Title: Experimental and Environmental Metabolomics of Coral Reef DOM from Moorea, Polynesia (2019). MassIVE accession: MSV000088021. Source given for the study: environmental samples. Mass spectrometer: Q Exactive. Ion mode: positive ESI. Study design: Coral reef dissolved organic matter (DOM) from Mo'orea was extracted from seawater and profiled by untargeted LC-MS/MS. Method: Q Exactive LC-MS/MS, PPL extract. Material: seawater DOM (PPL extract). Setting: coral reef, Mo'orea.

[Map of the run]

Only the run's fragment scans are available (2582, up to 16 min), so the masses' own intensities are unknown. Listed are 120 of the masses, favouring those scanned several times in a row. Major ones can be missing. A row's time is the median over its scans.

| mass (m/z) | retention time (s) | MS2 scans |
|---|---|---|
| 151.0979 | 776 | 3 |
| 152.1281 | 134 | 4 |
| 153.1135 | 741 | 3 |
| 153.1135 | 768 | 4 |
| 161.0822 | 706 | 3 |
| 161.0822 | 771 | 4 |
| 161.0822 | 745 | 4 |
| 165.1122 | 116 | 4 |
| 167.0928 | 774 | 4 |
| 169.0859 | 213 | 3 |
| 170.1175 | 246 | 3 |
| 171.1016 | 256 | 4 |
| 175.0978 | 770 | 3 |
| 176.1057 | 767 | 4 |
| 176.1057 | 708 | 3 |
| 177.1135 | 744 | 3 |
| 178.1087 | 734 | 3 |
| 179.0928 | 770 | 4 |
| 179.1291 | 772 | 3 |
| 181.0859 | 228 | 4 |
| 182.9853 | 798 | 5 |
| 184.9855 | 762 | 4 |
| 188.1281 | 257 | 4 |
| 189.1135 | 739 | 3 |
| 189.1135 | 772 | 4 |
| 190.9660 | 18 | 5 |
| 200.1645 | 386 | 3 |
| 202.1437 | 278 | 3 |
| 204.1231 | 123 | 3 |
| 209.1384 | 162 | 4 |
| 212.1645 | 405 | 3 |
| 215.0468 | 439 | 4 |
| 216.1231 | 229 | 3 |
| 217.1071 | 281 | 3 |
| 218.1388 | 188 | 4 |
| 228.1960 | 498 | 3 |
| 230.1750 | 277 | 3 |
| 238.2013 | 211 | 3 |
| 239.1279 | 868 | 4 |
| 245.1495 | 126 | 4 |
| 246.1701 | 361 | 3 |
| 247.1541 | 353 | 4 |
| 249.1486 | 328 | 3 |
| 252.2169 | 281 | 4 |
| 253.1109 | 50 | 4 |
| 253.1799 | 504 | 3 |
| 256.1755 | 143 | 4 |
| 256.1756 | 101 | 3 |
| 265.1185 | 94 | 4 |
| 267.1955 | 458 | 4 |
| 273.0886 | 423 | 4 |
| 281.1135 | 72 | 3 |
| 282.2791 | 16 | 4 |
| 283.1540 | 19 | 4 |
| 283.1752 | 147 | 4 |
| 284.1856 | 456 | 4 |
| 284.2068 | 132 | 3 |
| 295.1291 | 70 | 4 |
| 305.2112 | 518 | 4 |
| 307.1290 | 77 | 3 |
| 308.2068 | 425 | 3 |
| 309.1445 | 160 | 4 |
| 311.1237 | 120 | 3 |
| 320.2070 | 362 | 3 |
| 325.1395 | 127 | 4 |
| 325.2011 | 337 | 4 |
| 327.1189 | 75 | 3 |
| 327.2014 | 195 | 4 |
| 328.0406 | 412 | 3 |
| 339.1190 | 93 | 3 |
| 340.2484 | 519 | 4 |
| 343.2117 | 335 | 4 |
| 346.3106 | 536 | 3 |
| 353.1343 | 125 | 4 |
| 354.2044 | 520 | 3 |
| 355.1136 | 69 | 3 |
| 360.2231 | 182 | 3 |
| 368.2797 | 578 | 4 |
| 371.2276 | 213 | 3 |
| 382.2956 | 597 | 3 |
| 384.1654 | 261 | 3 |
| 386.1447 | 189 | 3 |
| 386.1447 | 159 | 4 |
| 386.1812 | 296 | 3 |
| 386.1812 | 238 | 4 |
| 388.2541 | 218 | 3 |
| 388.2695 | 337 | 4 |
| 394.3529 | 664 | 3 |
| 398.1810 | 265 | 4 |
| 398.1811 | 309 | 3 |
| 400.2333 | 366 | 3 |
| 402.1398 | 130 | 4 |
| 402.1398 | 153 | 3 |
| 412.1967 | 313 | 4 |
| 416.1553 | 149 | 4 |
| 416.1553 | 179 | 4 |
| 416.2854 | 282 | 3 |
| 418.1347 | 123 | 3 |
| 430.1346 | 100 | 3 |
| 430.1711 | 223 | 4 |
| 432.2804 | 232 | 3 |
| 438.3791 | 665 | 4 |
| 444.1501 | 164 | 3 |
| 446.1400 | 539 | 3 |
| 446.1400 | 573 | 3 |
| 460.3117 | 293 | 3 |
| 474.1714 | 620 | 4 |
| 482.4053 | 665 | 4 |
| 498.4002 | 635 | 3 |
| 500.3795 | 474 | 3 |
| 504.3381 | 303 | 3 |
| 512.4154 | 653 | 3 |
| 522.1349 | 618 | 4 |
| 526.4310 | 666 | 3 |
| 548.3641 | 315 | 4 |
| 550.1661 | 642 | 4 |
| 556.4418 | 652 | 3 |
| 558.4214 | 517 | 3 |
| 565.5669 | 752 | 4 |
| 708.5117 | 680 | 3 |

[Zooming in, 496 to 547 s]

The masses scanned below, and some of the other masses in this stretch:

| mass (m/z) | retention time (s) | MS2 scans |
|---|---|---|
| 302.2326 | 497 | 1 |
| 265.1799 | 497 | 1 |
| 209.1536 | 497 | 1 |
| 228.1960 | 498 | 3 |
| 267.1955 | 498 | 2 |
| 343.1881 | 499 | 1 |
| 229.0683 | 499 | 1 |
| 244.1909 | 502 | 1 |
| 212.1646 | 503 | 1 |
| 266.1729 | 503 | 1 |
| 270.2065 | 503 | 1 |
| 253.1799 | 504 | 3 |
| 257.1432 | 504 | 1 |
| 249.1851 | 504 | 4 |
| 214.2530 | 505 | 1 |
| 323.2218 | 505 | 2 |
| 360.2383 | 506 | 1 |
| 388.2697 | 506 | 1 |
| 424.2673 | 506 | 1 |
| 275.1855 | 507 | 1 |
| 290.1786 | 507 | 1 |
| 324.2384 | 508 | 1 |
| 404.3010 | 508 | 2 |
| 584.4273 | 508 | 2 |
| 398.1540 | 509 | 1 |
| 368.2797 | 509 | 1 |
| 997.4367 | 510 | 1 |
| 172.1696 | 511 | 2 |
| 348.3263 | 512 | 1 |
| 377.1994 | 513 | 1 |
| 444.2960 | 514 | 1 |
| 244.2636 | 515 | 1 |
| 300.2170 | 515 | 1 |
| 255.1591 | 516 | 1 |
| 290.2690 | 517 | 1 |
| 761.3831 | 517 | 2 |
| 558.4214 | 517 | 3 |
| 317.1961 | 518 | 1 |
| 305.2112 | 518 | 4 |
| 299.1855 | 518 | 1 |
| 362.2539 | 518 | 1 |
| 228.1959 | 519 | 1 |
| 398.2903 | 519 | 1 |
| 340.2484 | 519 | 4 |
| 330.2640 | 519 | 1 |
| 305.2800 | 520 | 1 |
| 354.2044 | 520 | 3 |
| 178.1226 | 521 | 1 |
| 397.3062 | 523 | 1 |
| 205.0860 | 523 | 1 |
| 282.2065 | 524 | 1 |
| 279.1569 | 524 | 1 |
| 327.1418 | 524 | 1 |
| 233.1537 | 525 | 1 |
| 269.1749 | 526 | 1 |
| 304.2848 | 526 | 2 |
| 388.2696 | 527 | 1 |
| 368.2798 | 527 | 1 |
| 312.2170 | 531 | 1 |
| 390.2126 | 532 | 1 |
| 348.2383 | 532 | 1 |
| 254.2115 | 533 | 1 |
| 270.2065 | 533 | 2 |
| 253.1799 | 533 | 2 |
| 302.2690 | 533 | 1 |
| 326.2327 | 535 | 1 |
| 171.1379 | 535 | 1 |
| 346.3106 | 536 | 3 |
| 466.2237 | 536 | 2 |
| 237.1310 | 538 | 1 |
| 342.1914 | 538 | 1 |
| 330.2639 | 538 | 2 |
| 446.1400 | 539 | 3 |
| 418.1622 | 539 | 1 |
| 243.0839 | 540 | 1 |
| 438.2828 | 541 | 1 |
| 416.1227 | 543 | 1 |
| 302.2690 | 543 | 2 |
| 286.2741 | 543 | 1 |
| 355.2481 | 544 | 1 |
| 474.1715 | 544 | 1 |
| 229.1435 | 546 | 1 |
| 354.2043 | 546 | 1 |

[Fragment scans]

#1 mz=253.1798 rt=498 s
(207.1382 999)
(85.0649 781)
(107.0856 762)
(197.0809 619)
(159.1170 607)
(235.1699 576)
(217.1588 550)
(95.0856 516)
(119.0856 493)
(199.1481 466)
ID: Ion formula C15H25O3+; adduct and structure open.
Peak formulas, by exact mass: 235.1699: C15H23O2+ (loss of H2O) | 217.1588: C15H21O+ (loss of 2 H2O) | 207.1382: C13H19O2+ (loss of C2H6O) | 199.1481: C15H19+ (loss of 3 H2O) | 159.1170: C12H15+ | 119.0856: C9H11+ (loss of C6H14O3) | 107.0856: C8H11+ (loss of C7H14O3) | 95.0856: C7H11+ (loss of C8H14O3) | 85.0649: C5H9O+ (loss of C10H16O2)

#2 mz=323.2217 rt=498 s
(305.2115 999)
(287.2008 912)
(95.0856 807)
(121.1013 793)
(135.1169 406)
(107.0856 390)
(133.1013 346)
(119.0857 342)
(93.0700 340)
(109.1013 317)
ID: Ion formula C19H31O4+; adduct and structure open.
Peak formulas, by exact mass: 305.2115: C19H29O3+ (loss of H2O) | 287.2008: C19H27O2+ (loss of 2 H2O) | 135.1169: C10H15+ (loss of C9H16O4) | 133.1013: C10H13+ (loss of C9H18O4) | 121.1013: C9H13+ | 119.0857: C9H11+ | 109.1013: C8H13+ | 107.0856: C8H11+ | 95.0856: C7H11+ | 93.0700: C7H9+

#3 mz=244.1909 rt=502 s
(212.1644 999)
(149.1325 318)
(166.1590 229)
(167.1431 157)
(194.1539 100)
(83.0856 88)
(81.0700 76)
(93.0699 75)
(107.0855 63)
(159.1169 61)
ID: C13H26NO3+; most likely C13H25NO3 as [M+H]+. No structure assigned.
Peak formulas, by exact mass: 212.1644: C12H22NO2+ (loss of CH4O) | 194.1539: C12H20NO+ | 167.1431: C11H19O+ (loss of C2H7NO2) | 166.1590: C11H20N+ (loss of C2H6O3) | 159.1169: C12H15+ | 149.1325: C11H17+ | 107.0855: C8H11+ | 93.0699: C7H9+ | 83.0856: C6H11+ (loss of C7H15NO3) | 81.0700: C6H9+ (loss of C7H17NO3)

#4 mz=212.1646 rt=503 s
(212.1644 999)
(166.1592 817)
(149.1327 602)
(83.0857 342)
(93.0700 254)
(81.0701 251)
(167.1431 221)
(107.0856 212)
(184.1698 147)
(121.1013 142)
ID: Ion formula C12H22NO2+; adduct and structure open.
Peak formulas, by exact mass: 212.1644: C12H22NO2+ precursor | 184.1698: C11H22NO+ (loss of CO) | 167.1431: C11H19O+ (loss of CH3NO) | 166.1592: C11H20N+ (loss of CH2O2) | 149.1327: C11H17+ (loss of CH5NO2) | 121.1013: C9H13+ (loss of C3H9NO2) | 107.0856: C8H11+ (loss of C4H11NO2) | 93.0700: C7H9+ (loss of C5H13NO2) | 83.0857: C6H11+ (loss of C6H11NO2) | 81.0701: C6H9+ (loss of C6H13NO2)

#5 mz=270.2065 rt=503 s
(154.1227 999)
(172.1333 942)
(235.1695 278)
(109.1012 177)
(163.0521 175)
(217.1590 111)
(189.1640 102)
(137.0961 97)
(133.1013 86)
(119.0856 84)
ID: Ion formula C15H28NO3+; adduct and structure open.
Peak formulas, by exact mass: 235.1695: C15H23O2+ (loss of H2O + NH3) | 217.1590: C15H21O+ (loss of 2 H2O + NH3) | 189.1640: C14H21+ | 172.1333: C9H18NO2+ (loss of C6H10O) | 154.1227: C9H16NO+ (loss of C6H12O2) | 137.0961: C9H13O+ (loss of C6H15NO2) | 133.1013: C10H13+ | 119.0856: C9H11+ | 109.1012: C8H13+ (loss of C7H15NO3)

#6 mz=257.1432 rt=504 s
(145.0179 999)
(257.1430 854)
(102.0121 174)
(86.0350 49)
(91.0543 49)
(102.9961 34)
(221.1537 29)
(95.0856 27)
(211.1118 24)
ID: C11H21N4OS+; most likely C11H20N4OS as [M+H]+. No structure assigned.
Peak formulas, by exact mass: 257.1430: C11H21N4OS+ precursor | 91.0543: C7H7+ (loss of C4H14N4OS)

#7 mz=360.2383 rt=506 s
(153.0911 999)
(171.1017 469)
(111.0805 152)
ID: Tentative composition C18H34NO6+.
Peak formulas, by exact mass: 171.1017: C9H15O3+ (loss of C9H19NO3) | 153.0911: C9H13O2+ | 111.0805: C7H11O+

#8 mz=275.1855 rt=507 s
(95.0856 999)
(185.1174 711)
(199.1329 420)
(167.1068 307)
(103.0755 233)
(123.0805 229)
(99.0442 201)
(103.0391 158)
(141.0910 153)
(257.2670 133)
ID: Ion formula C14H27O5+; adduct and structure open.
Peak formulas, by exact mass: 199.1329: C11H19O3+ (loss of C3H8O2) | 185.1174: C10H17O3+ (loss of C4H10O2) | 141.0910: C8H13O2+ (loss of C6H14O3) | 123.0805: C8H11O+ | 103.0755: C5H11O2+ (loss of C9H16O3) | 103.0391: C4H7O3+ (loss of C10H20O2) | 99.0442: C5H7O2+ (loss of C9H20O3) | 95.0856: C7H11+ (loss of C7H16O5)

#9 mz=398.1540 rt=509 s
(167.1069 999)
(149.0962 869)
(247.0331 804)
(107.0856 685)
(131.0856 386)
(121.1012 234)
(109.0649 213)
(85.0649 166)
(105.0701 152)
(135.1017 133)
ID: Small ions: 167.1069 C10H15O2+, 149.0962 C10H13O+, 135.1017 C6H15O3+, 131.0856 C10H11+, 121.1012 C9H13+, 109.0649 C7H9O+, 107.0856 C8H11+, 105.0701 C8H9+, 85.0649 C5H9O+. Formula: undetermined. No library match.

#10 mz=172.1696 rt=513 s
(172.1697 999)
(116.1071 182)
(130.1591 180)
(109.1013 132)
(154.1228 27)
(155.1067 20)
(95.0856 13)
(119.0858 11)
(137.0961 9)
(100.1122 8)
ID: C10H22NO+; most likely C10H21NO as [M+H]+. No structure assigned.
Ranked candidates for C10H21NO [M+H]+: N,N-Dibutylacetamide, CCCCN(CCCC)C(C)=O, p=14% | other, p=86%
Peak formulas, by exact mass: 172.1697: C10H22NO+ precursor | 130.1591: C8H20N+ (loss of C2H2O) | 116.1071: C6H14NO+ (loss of C4H8) | 109.1013: C8H13+ | 100.1122: C6H14N+ (loss of C4H8O) | 95.0856: C7H11+

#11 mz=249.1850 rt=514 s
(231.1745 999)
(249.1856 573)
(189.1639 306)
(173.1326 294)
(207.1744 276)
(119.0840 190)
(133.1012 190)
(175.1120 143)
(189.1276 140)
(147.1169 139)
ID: Ion formula C16H25O2+; adduct and structure open. Likely class: Prenol lipids.
Peak formulas, by exact mass: 249.1856: C16H25O2+ precursor | 231.1745: C16H23O+ (loss of H2O) | 207.1744: C14H23O+ (loss of C2H2O) | 189.1639: C14H21+ (loss of C2H4O2) | 189.1276: C13H17O+ (loss of C3H8O) | 175.1120: C12H15O+ (loss of C4H10O) | 173.1326: C13H17+ (loss of C3H8O2) | 147.1169: C11H15+ (loss of C5H10O2) | 133.1012: C10H13+ (loss of C6H12O2)

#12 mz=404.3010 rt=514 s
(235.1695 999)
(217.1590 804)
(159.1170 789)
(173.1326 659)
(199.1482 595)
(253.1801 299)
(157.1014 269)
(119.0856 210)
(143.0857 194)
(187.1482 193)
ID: C21H42NO6+; most likely C21H38O6 as [M+NH4]+. No structure assigned.
Peak formulas, by exact mass: 217.1590: C15H21O+ | 199.1482: C15H19+ | 187.1482: C14H19+ | 173.1326: C13H17+ | 159.1170: C12H15+ | 157.1014: C12H13+ | 143.0857: C11H11+ | 119.0856: C9H11+

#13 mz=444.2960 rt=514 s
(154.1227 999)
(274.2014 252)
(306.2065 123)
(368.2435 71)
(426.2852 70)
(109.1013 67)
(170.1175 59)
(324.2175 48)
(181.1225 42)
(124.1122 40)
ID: C23H42NO7+; most likely C23H41NO7 as [M+H]+. No structure assigned.
Peak formulas, by exact mass: 426.2852: C23H40NO6+ (loss of H2O) | 368.2435: C20H34NO5+ (loss of C3H8O2) | 324.2175: C18H30NO4+ (loss of C5H12O3) | 274.2014: C14H28NO4+ (loss of C9H14O3) | 181.1225: C11H17O2+ | 170.1175: C9H16NO2+ | 154.1227: C9H16NO+ | 124.1122: C8H14N+ | 109.1013: C8H13+

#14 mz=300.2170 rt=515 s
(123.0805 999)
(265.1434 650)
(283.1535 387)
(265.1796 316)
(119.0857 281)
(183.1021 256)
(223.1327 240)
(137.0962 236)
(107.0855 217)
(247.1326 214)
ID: C16H30NO4+; most likely C16H26O4 as [M+NH4]+. No structure assigned.
Peak formulas, by exact mass: 265.1796: C16H25O3+ (loss of H2O + NH3) | 223.1327: C13H19O3+ | 183.1021: C10H15O3+ (loss of C6H15NO) | 137.0962: C9H13O+ (loss of C7H17NO3) | 123.0805: C8H11O+ (loss of C8H19NO3) | 119.0857: C9H11+ | 107.0855: C8H11+ (loss of C8H19NO4)

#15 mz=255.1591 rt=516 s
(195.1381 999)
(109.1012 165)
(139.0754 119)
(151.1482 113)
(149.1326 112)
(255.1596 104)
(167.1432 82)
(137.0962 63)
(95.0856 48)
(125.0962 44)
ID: Ion formula C14H23O4+; adduct and structure open.
Peak formulas, by exact mass: 255.1596: C14H23O4+ precursor | 195.1381: C12H19O2+ (loss of C2H4O2) | 167.1432: C11H19O+ (loss of C3H4O3) | 151.1482: C11H19+ (loss of C3H4O4) | 149.1326: C11H17+ (loss of C3H6O4) | 139.0754: C8H11O2+ (loss of C6H12O2) | 137.0962: C9H13O+ (loss of C5H10O3) | 125.0962: C8H13O+ (loss of C6H10O3) | 109.1012: C8H13+ (loss of C6H10O4) | 95.0856: C7H11+ (loss of C7H12O4)

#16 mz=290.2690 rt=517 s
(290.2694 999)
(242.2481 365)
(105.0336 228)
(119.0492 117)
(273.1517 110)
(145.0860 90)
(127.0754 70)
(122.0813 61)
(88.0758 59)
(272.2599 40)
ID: Ion formula C16H36NO3+; adduct and structure open.
Ranked candidates for C16H36NO3 [M]+: dodecyl-hydroxy-bis(2-hydroxyethyl)azanium, CCCCCCCCCCCC[N+](O)(CCO)CCO, p=14% | other, p=86%
Peak formulas, by exact mass: 290.2694: C16H36NO3+ precursor | 242.2481: C15H32NO+ (loss of CH4O2) | 145.0860: C7H13O3+ | 127.0754: C7H11O2+ | 122.0813: C4H12NO3+ (loss of C12H24) | 88.0758: C4H10NO+

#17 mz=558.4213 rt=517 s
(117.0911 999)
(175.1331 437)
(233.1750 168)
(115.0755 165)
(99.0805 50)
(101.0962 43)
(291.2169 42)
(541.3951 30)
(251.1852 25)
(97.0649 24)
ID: [M+NH4]+ of C27H56O10; best candidate, uncertain: PPG (9), CC(O)COC(C)COC(C)COC(C)COC(C)COC(C)COC(C)COC(C)COC(C)CO. Likely class: Organooxygen compounds.
Ranked candidates for C27H56O10 [M+NH4]+: PPG (9), CC(O)COC(C)COC(C)COC(C)COC(C)COC(C)COC(C)COC(C)COC(C)CO, p=67% | other, p=33%
Peak formulas, by exact mass: 291.2169: C15H31O5+ | 233.1750: C12H25O4+ | 175.1331: C9H19O3+ | 117.0911: C6H13O2+ | 115.0755: C6H11O2+ | 101.0962: C6H13O+ | 99.0805: C6H11O+

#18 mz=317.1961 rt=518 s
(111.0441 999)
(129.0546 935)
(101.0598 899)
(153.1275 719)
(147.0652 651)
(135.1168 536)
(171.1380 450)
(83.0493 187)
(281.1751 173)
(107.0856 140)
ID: C16H29O6+; most likely C16H28O6 as [M+H]+. No structure assigned.
Peak formulas, by exact mass: 281.1751: C16H25O4+ (loss of 2 H2O) | 171.1380: C10H19O2+ (loss of C6H10O4) | 153.1275: C10H17O+ (loss of C6H12O5) | 147.0652: C6H11O4+ (loss of C10H18O2) | 135.1168: C10H15+ (loss of C6H14O6) | 129.0546: C6H9O3+ (loss of C10H20O3) | 111.0441: C6H7O2+ | 107.0856: C8H11+ | 101.0598: C5H9O2+ | 83.0493: C5H7O+

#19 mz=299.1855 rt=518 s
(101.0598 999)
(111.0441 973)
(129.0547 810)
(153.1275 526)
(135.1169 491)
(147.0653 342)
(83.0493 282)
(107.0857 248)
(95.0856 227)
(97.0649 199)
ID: Elutes with scan 18, and the two masses fit one molecule, C16H28O6, as [M+H]+ there and [M+H-H2O]+ here. So this ion is probably C16H27O5+.
Peak formulas, by exact mass: 153.1275: C10H17O+ (loss of C6H10O4) | 147.0653: C6H11O4+ (loss of C10H16O) | 135.1169: C10H15+ (loss of C6H12O5) | 129.0547: C6H9O3+ (loss of C10H18O2) | 111.0441: C6H7O2+ (loss of C10H20O3) | 107.0857: C8H11+ (loss of C8H16O5) | 101.0598: C5H9O2+ (loss of C11H18O3) | 97.0649: C6H9O+ | 95.0856: C7H11+ | 83.0493: C5H7O+

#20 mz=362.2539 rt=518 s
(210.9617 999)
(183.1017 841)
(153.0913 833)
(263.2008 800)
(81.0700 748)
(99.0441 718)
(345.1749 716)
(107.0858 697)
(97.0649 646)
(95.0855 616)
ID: Tentative composition C18H36NO6+.
Peak formulas, by exact mass: 263.2008: C17H27O2+ | 183.1017: C10H15O3+ | 153.0913: C9H13O2+ | 107.0858: C8H11+ | 99.0441: C5H7O2+ | 97.0649: C6H9O+ | 95.0855: C7H11+ | 81.0700: C6H9+

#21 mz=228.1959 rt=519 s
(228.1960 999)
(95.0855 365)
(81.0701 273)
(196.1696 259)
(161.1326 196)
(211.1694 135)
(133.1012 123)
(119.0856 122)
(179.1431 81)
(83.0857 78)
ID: Ion formula C13H26NO2+; adduct and structure open.
Peak formulas, by exact mass: 228.1960: C13H26NO2+ precursor | 211.1694: C13H23O2+ (loss of NH3) | 196.1696: C12H22NO+ (loss of CH4O) | 179.1431: C12H19O+ | 161.1326: C12H17+ | 133.1012: C10H13+ | 119.0856: C9H11+ | 95.0855: C7H11+ (loss of C6H15NO2) | 83.0857: C6H11+ (loss of C7H15NO2) | 81.0701: C6H9+ (loss of C7H17NO2)

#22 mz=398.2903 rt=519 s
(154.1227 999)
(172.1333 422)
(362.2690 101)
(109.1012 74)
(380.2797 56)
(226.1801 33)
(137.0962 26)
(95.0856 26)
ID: C22H40NO5+; most likely C22H39NO5 as [M+H]+. No structure assigned. Likely class: Fatty Acyls.
Ranked candidates for C22H39NO5 [M+H]+: O=C(O)CCCCCCCCCCCC(=O)NCC1(CC(=O)O)CCCCC1 (in silico), p=10% | other, p=90%
Peak formulas, by exact mass: 380.2797: C22H38NO4+ (loss of H2O) | 362.2690: C22H36NO3+ (loss of 2 H2O) | 172.1333: C9H18NO2+ | 154.1227: C9H16NO+ | 109.1012: C8H13+

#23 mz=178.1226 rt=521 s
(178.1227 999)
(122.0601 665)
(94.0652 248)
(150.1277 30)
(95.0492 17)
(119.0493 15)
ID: C11H16NO+; most likely C11H15NO as [M+H]+. No structure assigned.
Peak formulas, by exact mass: 178.1227: C11H16NO+ precursor | 150.1277: C10H16N+ (loss of CO) | 122.0601: C7H8NO+ (loss of C4H8) | 94.0652: C6H8N+ (loss of C5H8O)

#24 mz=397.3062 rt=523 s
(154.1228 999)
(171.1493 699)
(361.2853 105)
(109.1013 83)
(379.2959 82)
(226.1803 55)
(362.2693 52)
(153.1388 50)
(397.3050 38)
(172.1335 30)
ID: C22H41N2O4+; most likely C22H40N2O4 as [M+H]+. No structure assigned. Likely class: Fatty Acyls.
Ranked candidates for C22H40N2O4 [M+H]+: NC(=O)CC1(CNC(=O)CCCCCCCCCCCC(=O)O)CCCCC1 (in silico), p=11% | other, p=89%
Peak formulas, by exact mass: 397.3050: C22H41N2O4+ precursor | 379.2959: C22H39N2O3+ (loss of H2O) | 362.2693: C22H36NO3+ (loss of H2O + NH3) | 361.2853: C22H37N2O2+ (loss of 2 H2O) | 226.1803: C13H24NO2+ (loss of C9H17NO2) | 171.1493: C9H19N2O+ | 154.1228: C9H16NO+ | 153.1388: C9H17N2+ | 109.1013: C8H13+

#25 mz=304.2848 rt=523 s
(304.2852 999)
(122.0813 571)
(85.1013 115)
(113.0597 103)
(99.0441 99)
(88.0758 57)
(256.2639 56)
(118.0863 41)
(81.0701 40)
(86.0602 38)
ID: Tentative composition C17H38NO3+.
Ranked candidates for C17H37NO3 [M+H]+: N,N-bis(2-hydroxyethyl)tridecan-1-amine oxide, CCCCCCCCCCCCC[N+]([O-])(CCO)CCO, p=44% | other, p=56%
Peak formulas, by exact mass: 304.2852: C17H38NO3+ precursor | 256.2639: C16H34NO+ (loss of CH4O2) | 122.0813: C4H12NO3+ (loss of C13H26) | 118.0863: C5H12NO2+ (loss of C12H26O) | 113.0597: C6H9O2+ | 99.0441: C5H7O2+ | 88.0758: C4H10NO+ | 86.0602: C4H8NO+ | 85.1013: C6H13+ | 81.0701: C6H9+

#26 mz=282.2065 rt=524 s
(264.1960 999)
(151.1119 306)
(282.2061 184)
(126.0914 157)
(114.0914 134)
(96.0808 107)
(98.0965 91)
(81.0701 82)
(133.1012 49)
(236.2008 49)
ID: Ion formula C16H28NO3+; adduct and structure open.
Peak formulas, by exact mass: 282.2061: C16H28NO3+ precursor | 264.1960: C16H26NO2+ (loss of H2O) | 236.2008: C15H26NO+ (loss of CH2O2) | 151.1119: C10H15O+ (loss of C6H13NO2) | 133.1012: C10H13+ (loss of C6H15NO3) | 126.0914: C7H12NO+ (loss of C9H16O2) | 114.0914: C6H12NO+ (loss of C10H16O2) | 98.0965: C6H12N+ (loss of C10H16O3) | 96.0808: C6H10N+ (loss of C10H18O3) | 81.0701: C6H9+

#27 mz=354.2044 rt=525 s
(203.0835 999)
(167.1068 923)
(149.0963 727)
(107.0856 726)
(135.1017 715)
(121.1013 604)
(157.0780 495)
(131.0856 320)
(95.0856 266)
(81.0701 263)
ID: Tentative composition C20H29NNaO3+. Another ion of the same compound would help confirm this.
Peak formulas, by exact mass: 167.1068: C10H15O2+ (loss of C10H14NNaO) | 149.0963: C10H13O+ | 135.1017: C6H15O3+ | 131.0856: C10H11+ | 121.1013: C9H13+ | 107.0856: C8H11+ | 95.0856: C7H11+ | 81.0701: C6H9+

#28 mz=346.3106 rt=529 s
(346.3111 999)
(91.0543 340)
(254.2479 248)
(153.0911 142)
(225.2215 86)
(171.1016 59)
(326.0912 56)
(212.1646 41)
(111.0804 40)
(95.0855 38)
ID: [M]+ of C23H40NO; a weak lead is CC(=O)CCCCCCCCCCCC[N+](C)(C)Cc1ccccc1 or something close to it.
Peak formulas, by exact mass: 346.3111: C23H40NO+ precursor | 254.2479: C16H32NO+ (loss of C7H8) | 225.2215: C15H29O+ (loss of C8H11N) | 111.0804: C7H11O+ | 95.0855: C7H11+ | 91.0543: C7H7+

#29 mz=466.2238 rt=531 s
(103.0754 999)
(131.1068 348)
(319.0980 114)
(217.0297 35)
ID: Small ions: 131.1068 C7H15O2+, 103.0754 C5H11O2+. Candidate ion formulas, none certain: C22H37NNaO6S+ 0.13. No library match.

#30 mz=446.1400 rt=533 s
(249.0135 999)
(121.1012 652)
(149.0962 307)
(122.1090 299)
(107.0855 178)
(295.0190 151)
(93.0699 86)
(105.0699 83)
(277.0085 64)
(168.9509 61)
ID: Small ions: 149.0962 C10H13O+, 121.1012 C9H13+, 107.0855 C8H11+, 105.0699 C8H9+, 93.0699 C7H9+. Formula: undetermined. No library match.

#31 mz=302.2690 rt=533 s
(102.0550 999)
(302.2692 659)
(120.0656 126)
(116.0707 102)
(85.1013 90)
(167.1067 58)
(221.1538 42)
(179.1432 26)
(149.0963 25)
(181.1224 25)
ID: [M+H]+ of C17H35NO3; probably CCCCCCCCCCCCCNC(C(=O)O)C(C)O or a near isomer.
Ranked candidates for C17H35NO3 [M+H]+: CCCCCCCCCCCCCNC(C(=O)O)C(C)O, p=36% | other, p=64%
Peak formulas, by exact mass: 302.2692: C17H36NO3+ precursor | 120.0656: C4H10NO3+ (loss of C13H26) | 116.0707: C5H10NO2+ (loss of C12H26O) | 102.0550: C4H8NO2+ | 85.1013: C6H13+

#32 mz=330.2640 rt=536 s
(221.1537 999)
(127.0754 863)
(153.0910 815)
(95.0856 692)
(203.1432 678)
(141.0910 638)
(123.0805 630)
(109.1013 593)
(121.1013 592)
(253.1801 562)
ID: Tentative composition C18H36NO4+. A better scan would help confirm this.
Peak formulas, by exact mass: 253.1801: C15H25O3+ | 153.0910: C9H13O2+ | 141.0910: C8H13O2+ (loss of C10H23NO2) | 127.0754: C7H11O2+ | 123.0805: C8H11O+ | 121.1013: C9H13+ | 109.1013: C8H13+ | 95.0856: C7H11+

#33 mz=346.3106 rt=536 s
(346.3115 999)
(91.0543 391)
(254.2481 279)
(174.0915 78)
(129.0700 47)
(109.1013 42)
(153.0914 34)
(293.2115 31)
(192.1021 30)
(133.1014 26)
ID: [M]+ of C23H40NO; a weak lead is CC(=O)CCCCCCCCCCCC[N+](C)(C)Cc1ccccc1 or something close to it.
Peak formulas, by exact mass: 346.3115: C23H40NO+ precursor | 254.2481: C16H32NO+ (loss of C7H8) | 133.1014: C10H13+ | 129.0700: C10H9+ | 109.1013: C8H13+ | 91.0543: C7H7+

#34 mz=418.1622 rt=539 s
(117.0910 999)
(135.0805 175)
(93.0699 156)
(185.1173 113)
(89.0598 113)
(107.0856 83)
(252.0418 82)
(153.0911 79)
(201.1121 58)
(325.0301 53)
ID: Small ions: 153.0911 C9H13O2+, 135.0805 C9H11O+, 117.0910 C6H13O2+, 107.0856 C8H11+, 93.0699 C7H9+, 89.0598 C4H9O2+. Candidate ion formulas, none certain: C23H25NNaO5+ 0.11. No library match.

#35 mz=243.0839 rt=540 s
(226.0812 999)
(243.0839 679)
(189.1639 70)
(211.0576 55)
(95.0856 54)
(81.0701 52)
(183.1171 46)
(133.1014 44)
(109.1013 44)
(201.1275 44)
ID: C15H15OS+; most likely C15H14OS as [M+H]+. No structure assigned.
Ranked candidates for C15H14OS [M+H]+: 9,9-dimethylthioxanthene 10-oxide, CC1(C)c2ccccc2S(=O)c2ccccc21, p=10% | 2,7-dimethyl-9H-thioxanthene 10-oxide, Cc1ccc2c(c1)Cc1cc(C)ccc1S2=O, p=7% | 2-ethyl-8-methyldibenzothiophene 5-oxide, CCc1ccc2c(c1)-c1cc(C)ccc1S2=O, p=4% | 1,2-dimethyl-9H-thioxanthene 10-oxide, Cc1ccc2c(c1C)Cc1ccccc1S2=O, p=4% | other, p=75%
Peak formulas, by exact mass: 243.0839: C15H15OS+ precursor | 226.0812: C15H14S+• | 211.0576: C14H11S+ (loss of CH4O) | 183.1171: C14H15+ (loss of COS) | 95.0856: C7H11+ (loss of C8H4OS) | 81.0701: C6H9+ (loss of C9H6OS)

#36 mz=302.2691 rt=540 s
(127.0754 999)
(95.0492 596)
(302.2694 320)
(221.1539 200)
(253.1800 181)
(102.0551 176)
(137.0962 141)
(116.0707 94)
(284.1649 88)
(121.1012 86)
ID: [M+H]+ of C17H35NO3; probably CCCCCCCCCCCCCNC(C(=O)O)C(C)O or a near isomer.
Ranked candidates for C17H35NO3 [M+H]+: CCCCCCCCCCCCCNC(C(=O)O)C(C)O, p=21% | other, p=79%
Peak formulas, by exact mass: 302.2694: C17H36NO3+ precursor | 137.0962: C9H13O+ | 127.0754: C7H11O2+ | 121.1012: C9H13+ | 116.0707: C5H10NO2+ (loss of C12H26O) | 102.0551: C4H8NO2+ | 95.0492: C6H7O+

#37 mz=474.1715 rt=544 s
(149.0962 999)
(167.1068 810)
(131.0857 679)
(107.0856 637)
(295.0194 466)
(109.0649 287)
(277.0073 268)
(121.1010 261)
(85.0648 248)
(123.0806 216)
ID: Small ions: 167.1068 C10H15O2+, 149.0962 C10H13O+, 131.0857 C10H11+, 123.0806 C8H11O+, 121.1010 C9H13+, 109.0649 C7H9O+, 107.0856 C8H11+, 85.0648 C5H9O+. Candidate ion formulas, none certain: C19H28N3O11+ 0.43. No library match.

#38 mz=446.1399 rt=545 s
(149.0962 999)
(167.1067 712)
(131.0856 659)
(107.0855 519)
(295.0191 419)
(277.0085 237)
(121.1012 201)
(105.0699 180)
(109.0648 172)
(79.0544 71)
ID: Small ions: 167.1067 C10H15O2+, 149.0962 C10H13O+, 131.0856 C10H11+, 121.1012 C9H13+, 109.0648 C7H9O+, 107.0855 C8H11+, 105.0699 C8H9+, 79.0544 C6H7+. Formula: undetermined. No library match.

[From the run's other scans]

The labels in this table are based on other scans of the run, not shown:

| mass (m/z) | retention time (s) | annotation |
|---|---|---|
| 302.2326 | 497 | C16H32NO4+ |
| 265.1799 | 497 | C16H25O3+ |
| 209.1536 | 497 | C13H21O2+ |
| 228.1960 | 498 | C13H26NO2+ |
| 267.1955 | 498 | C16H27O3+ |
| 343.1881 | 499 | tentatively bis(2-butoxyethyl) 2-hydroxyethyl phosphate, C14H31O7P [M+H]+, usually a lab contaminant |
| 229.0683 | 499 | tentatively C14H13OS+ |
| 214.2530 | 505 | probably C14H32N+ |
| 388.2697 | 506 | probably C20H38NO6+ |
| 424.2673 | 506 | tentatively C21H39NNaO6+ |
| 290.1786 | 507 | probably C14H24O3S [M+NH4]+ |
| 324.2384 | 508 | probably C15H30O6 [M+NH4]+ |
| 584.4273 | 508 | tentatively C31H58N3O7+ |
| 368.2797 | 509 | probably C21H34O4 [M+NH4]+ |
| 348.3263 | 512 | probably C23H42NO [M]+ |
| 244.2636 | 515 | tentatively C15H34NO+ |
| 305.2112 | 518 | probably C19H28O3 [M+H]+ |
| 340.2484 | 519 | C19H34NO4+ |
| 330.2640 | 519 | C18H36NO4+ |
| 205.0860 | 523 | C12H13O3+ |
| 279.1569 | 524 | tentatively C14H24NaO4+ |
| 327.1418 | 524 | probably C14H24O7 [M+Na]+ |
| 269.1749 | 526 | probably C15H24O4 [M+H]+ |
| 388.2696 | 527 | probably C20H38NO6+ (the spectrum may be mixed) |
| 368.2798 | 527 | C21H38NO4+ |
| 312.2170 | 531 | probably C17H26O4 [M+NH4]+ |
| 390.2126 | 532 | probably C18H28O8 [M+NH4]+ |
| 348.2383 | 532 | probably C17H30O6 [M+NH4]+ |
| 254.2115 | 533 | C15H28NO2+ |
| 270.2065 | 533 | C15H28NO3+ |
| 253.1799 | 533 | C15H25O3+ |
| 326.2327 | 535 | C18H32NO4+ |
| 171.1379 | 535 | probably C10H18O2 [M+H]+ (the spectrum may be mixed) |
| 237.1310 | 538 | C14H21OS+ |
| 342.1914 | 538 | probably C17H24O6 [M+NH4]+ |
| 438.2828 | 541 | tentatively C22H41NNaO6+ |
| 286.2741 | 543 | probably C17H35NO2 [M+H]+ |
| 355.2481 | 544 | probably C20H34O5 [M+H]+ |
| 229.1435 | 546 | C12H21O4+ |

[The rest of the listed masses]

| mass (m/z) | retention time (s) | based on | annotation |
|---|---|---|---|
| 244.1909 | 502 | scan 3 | probably C13H25NO3 [M+H]+ |
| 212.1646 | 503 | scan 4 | C12H22NO2+ |
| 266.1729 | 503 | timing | probably [M+Na]+ of the molecule that gives 244.1909 (C13H25NO3) |
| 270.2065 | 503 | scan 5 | C15H28NO3+ |
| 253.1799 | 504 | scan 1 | C15H25O3+ |
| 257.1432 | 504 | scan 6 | probably C11H20N4OS [M+H]+ |
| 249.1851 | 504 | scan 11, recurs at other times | C16H25O2+ (perhaps background, or a peak's tail) |
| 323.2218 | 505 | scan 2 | C19H31O4+ |
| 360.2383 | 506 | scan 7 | tentatively C18H34NO6+ |
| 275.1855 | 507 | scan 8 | C14H27O5+ |
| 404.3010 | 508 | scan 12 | probably C21H38O6 [M+NH4]+ |
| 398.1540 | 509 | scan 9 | no label |
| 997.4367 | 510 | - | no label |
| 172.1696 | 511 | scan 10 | probably C10H21NO [M+H]+ |
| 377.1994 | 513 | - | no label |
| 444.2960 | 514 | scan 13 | probably C23H41NO7 [M+H]+ |
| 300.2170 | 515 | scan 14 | probably C16H26O4 [M+NH4]+ |
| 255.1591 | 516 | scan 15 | C14H23O4+ |
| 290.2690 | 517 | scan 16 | C16H36NO3+ |
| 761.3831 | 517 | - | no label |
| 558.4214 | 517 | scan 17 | tentatively PPG (9), C27H56O10 [M+NH4]+, usually a lab contaminant |
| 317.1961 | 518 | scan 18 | probably C16H28O6 [M+H]+ |
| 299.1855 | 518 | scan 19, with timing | probably [M+H-H2O]+ of the molecule that gives 317.1961 (C16H28O6) |
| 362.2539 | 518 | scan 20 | tentatively C18H36NO6+ |
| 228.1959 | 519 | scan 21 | C13H26NO2+ |
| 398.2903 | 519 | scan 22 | probably C22H39NO5 [M+H]+ |
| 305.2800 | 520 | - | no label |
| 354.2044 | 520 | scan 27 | tentatively C20H29NNaO3+ |
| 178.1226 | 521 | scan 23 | probably C11H15NO [M+H]+ |
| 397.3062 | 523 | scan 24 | probably C22H40N2O4 [M+H]+ |
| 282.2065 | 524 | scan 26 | C16H28NO3+ |
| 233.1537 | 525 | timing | probably [M+H-2H2O]+ of the molecule that gives 269.1749 (C15H24O4) |
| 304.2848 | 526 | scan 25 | tentatively C17H38NO3+ |
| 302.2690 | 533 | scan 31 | likely CCCCCCCCCCCCCNC(C(=O)O)C(C)O or an isomer, C17H35NO3 [M+H]+ |
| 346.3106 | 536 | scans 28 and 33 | tentatively CC(=O)CCCCCCCCCCCC[N+](C)(C)Cc1ccccc1 or an isomer, C23H40NO [M]+, usually a lab contaminant |
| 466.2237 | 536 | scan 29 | no label |
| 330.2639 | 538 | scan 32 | tentatively C18H36NO4+ |
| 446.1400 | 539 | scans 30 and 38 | no label |
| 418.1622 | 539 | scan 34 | no label |
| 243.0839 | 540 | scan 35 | probably C15H14OS [M+H]+ |
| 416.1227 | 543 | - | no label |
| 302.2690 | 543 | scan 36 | likely CCCCCCCCCCCCCNC(C(=O)O)C(C)O or an isomer, C17H35NO3 [M+H]+ |
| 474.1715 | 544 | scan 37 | no label |
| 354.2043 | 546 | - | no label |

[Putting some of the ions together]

- At 502 s, 2 masses probably come from one molecule, C13H25NO3: 244.1909 [M+H]+ and 266.1729 [M+Na]+.
- At 518 s, 2 masses probably come from one molecule, C16H28O6: 317.1961 [M+H]+ and 299.1855 [M+H-H2O]+.
- At 526 s, 2 masses probably come from one molecule, C15H24O4: 269.1749 [M+H]+ and 233.1537 [M+H-2H2O]+.